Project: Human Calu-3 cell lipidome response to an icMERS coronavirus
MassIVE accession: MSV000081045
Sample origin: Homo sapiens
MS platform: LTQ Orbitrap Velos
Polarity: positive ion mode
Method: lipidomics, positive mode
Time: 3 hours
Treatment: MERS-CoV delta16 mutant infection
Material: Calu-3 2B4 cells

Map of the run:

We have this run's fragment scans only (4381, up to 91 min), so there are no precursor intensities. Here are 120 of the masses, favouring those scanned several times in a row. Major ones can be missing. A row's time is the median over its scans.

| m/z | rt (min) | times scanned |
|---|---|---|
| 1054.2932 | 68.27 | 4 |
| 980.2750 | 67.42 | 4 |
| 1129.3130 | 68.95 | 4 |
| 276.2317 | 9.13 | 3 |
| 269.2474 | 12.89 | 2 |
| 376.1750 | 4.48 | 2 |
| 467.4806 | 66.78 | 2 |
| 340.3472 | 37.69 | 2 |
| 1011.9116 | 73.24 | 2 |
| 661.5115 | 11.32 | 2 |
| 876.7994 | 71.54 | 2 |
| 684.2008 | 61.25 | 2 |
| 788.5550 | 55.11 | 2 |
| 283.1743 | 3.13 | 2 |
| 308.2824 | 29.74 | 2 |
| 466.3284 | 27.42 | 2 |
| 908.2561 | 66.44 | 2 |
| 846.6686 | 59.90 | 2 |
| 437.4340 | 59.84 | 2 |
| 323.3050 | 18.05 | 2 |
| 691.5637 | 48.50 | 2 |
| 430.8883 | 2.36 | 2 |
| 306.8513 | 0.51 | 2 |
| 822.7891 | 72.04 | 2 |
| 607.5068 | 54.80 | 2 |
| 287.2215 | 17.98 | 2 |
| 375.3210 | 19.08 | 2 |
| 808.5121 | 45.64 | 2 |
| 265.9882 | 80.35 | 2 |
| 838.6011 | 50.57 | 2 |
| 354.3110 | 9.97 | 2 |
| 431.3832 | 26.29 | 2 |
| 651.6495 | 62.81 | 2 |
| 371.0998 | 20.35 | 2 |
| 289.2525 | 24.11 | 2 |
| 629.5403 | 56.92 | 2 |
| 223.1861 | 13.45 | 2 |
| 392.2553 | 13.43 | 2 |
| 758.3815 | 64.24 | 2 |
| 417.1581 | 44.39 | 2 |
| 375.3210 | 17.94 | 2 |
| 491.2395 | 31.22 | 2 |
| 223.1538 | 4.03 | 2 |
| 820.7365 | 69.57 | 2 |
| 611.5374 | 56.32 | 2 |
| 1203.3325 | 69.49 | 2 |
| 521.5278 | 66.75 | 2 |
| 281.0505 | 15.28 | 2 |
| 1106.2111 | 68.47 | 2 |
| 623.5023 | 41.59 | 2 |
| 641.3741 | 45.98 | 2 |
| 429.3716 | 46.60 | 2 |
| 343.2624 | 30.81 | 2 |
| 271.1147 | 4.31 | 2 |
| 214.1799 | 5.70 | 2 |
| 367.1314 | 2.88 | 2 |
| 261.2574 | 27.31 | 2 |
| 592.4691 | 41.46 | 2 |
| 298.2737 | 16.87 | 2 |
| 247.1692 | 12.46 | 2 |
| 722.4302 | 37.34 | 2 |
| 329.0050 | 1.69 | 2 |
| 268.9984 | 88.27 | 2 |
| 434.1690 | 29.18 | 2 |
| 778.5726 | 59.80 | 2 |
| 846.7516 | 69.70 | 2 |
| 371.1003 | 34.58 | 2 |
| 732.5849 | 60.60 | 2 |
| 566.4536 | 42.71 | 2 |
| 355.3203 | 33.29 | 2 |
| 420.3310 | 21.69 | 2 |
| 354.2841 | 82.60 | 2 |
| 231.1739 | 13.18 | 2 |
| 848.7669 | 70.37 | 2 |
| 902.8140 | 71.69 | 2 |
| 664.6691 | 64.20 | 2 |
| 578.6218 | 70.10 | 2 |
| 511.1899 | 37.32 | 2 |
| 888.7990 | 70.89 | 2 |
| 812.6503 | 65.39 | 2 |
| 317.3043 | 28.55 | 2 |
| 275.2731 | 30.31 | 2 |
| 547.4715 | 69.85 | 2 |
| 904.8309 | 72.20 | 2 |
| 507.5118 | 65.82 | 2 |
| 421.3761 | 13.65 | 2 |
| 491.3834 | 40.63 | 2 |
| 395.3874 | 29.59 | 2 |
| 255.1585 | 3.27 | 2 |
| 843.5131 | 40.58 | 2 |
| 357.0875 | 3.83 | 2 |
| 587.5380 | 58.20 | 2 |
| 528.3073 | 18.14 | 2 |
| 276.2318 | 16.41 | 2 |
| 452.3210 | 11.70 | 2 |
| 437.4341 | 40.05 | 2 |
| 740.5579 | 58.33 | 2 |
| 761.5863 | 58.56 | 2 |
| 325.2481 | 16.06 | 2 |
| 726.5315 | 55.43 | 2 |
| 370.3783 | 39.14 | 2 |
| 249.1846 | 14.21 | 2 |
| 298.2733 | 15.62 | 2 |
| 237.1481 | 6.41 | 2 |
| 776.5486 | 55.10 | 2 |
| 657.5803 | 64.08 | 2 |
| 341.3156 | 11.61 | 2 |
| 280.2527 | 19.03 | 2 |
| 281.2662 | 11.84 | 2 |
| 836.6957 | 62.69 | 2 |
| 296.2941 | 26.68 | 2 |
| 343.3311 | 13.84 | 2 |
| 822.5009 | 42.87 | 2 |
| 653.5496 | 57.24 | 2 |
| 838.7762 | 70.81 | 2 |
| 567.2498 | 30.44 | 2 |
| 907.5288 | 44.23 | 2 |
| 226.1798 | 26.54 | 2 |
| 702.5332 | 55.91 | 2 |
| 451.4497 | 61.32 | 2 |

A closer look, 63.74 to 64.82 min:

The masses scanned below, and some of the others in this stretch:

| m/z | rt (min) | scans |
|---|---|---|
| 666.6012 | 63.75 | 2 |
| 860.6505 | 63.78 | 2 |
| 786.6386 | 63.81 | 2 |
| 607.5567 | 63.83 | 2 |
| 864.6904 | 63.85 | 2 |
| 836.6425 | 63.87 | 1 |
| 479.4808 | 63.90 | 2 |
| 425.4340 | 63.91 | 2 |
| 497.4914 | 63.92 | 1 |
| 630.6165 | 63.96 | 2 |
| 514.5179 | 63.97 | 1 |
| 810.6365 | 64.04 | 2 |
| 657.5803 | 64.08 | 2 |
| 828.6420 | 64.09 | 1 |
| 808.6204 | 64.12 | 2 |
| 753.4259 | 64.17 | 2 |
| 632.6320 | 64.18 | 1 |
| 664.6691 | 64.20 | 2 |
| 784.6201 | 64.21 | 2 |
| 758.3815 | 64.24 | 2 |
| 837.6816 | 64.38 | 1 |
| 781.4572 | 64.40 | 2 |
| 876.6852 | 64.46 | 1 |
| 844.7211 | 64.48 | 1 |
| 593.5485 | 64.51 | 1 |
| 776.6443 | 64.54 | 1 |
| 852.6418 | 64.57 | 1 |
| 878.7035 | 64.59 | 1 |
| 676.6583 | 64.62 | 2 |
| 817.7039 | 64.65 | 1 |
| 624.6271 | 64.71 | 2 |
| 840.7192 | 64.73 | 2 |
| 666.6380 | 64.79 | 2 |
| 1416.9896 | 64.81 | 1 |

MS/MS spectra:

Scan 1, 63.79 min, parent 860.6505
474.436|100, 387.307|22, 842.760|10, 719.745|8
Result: The ion is C51H91NO7P+. This scan alone may not settle the call.

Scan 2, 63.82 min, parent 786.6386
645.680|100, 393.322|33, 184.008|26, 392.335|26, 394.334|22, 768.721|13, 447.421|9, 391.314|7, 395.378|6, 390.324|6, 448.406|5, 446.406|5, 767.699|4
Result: Probably PE O-40:2, C45H88NO7P, as [M+H]+. This scan alone may not settle the call.
Assigned peaks:
447.421 = C30H55O2+

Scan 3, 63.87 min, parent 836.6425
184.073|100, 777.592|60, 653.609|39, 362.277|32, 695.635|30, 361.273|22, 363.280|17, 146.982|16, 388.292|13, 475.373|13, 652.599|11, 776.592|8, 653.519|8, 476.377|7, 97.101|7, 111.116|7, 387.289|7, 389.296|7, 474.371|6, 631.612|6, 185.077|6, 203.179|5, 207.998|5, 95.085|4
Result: Fragments with one fitting formula: 111.116 C8H15+, 97.101 C7H13+.

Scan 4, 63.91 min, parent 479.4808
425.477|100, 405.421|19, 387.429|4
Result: Best ion formula, uncertain: C32H63O2+. This scan alone may not settle the call. Some main peaks are unassigned, so the spectrum may be mixed.

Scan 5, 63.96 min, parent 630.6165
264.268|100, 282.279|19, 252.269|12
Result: Tentatively the lipid Cer 42:2;O2 (C42H81NO3, [M+H-H2O]+).
Assigned peaks:
252.269 = C17H34N+
264.268 = C18H34N+
282.279 = C18H36NO+

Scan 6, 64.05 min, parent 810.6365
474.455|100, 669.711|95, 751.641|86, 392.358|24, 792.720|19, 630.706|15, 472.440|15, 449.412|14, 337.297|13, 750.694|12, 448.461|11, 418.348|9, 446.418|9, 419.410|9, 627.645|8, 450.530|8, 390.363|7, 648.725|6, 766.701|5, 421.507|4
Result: Best ion formula, uncertain: C47H89NO7P+. Another ion of the same compound would help confirm this.

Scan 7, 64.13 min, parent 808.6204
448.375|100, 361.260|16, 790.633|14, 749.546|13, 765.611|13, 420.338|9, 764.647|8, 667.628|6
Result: The ion is C47H87NO7P+. This scan alone may not settle the call.

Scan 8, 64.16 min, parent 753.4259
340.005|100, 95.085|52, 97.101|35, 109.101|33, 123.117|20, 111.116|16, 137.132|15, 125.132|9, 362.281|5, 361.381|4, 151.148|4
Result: Fragments with one fitting formula: 137.132 C10H17+, 125.132 C9H17+, 123.117 C9H15+, 111.116 C8H15+, 109.101 C8H13+, 97.101 C7H13+, 95.085 C7H11+.

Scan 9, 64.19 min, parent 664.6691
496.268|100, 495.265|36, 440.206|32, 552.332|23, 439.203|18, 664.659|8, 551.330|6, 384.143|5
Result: Reads as inorganic or metal-containing ion. This scan alone may not settle the call.

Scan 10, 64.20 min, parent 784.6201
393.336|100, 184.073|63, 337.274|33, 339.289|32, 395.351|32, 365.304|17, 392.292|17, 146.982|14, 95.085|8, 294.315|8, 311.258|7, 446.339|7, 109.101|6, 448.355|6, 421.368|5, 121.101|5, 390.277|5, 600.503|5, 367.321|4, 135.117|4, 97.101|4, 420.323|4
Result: The ion is C45H87NO7P+. Likely class: Glycerophospholipids.
Assigned peaks:
95.085 = C7H11+
97.101 = C7H13+
109.101 = C8H13+
121.101 = C9H13+
135.117 = C10H15+
184.073 = C5H15NO4P+
294.315 = C20H40N+
311.258 = C19H35O3+
337.274 = C21H37O3+
339.289 = C21H39O3+
365.304 = C23H41O3+
367.321 = C23H43O3+
390.277 = C20H41NO4P+
392.292 = C20H43NO4P+
393.336 = C25H45O3+
395.351 = C25H47O3+
420.323 = C22H47NO4P+
421.368 = C27H49O3+
446.339 = C24H49NO4P+
448.355 = C24H51NO4P+

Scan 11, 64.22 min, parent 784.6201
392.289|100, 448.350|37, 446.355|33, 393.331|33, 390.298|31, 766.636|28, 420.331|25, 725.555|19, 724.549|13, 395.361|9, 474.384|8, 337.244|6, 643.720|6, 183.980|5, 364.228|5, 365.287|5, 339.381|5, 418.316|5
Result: Best ion formula, uncertain: C45H87NO7P+.

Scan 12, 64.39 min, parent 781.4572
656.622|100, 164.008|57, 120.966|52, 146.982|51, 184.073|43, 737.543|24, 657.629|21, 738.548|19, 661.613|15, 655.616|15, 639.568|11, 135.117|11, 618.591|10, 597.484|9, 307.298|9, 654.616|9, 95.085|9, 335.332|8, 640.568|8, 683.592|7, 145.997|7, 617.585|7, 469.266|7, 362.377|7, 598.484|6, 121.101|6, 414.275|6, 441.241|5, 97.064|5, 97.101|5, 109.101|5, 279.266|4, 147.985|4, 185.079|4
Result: Fragments with one fitting formula: 135.117 C10H15+, 121.101 C9H13+, 95.085 C7H11+.

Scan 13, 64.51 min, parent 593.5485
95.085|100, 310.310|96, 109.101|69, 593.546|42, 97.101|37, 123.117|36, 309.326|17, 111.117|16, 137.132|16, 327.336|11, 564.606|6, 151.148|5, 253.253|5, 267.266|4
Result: Best ion formula, uncertain: C38H73O4+.
Assigned peaks:
95.085 = C7H11+
97.101 = C7H13+
109.101 = C8H13+
111.117 = C8H15+
123.117 = C9H15+
137.132 = C10H17+
151.148 = C11H19+
253.253 = C17H33O+
593.546 = C38H73O4+ precursor

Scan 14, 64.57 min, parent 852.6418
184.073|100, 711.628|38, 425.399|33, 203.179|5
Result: The ion is C49H91NO8P+. Likely class: Glycerophospholipids.
Assigned peaks:
184.073 = C5H15NO4P+
203.179 = C15H23+
425.399 = C27H53O3+
711.628 = C47H83O4+

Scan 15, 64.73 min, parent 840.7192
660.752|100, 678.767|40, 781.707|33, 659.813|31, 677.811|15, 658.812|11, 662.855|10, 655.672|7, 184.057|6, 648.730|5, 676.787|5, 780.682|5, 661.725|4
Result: Best ion formula, uncertain: C50H96NO8+. What was isolated is the M+2 isotope of that ion.

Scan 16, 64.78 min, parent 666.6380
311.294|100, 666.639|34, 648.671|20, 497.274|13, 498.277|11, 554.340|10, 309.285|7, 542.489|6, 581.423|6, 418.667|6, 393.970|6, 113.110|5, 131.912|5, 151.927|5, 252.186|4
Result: Best ion formula, uncertain: C42H84NO4+.
Assigned peaks:
311.294 = C20H39O2+
666.639 = C42H84NO4+ precursor
Candidates for C42H84NO4 [M]+, with the chance of each:
dimethylbis[2-(octadecanoyloxy)ethyl]azanium, CCCCCCCCCCCCCCCCCC(=O)OCC[N+](C)(C)CCOC(=O)CCCCCCCCCCCCCCCCC (36%)
none of these (64%)

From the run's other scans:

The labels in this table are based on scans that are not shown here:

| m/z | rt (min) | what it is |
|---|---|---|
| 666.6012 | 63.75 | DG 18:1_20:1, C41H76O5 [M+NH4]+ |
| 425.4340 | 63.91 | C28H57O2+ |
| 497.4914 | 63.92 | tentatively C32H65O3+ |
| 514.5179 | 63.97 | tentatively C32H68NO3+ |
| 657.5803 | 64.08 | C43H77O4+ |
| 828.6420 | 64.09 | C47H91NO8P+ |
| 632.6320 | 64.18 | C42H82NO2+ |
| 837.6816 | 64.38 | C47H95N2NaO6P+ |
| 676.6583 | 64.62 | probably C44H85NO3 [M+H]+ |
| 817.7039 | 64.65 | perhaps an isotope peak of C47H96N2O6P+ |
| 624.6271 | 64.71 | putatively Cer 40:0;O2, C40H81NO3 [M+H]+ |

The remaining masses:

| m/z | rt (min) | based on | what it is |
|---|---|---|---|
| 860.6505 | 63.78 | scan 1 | probably C51H91NO7P+ |
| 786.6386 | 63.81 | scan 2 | likely PE O-40:2, C45H88NO7P [M+H]+ |
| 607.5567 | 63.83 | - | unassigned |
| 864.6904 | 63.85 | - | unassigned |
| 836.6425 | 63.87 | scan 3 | unassigned |
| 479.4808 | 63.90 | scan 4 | tentatively C32H63O2+ (the spectrum may be mixed) |
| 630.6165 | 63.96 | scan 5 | tentatively Cer 42:2;O2, C42H81NO3 [M+H-H2O]+ |
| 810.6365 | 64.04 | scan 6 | tentatively C47H89NO7P+ |
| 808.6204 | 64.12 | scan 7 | probably C47H87NO7P+ |
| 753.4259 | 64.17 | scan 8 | unassigned |
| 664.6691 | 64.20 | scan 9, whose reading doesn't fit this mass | unassigned |
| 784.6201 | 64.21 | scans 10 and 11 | C45H87NO7P+ |
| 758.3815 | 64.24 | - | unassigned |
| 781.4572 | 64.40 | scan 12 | unassigned |
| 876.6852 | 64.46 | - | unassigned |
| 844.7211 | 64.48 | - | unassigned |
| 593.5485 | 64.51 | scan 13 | tentatively C38H73O4+ |
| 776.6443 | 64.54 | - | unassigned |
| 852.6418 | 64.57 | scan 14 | C49H91NO8P+ |
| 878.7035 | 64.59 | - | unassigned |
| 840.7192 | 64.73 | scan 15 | perhaps an isotope peak of C50H96NO8+ |
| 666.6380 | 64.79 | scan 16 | tentatively C42H84NO4+ |
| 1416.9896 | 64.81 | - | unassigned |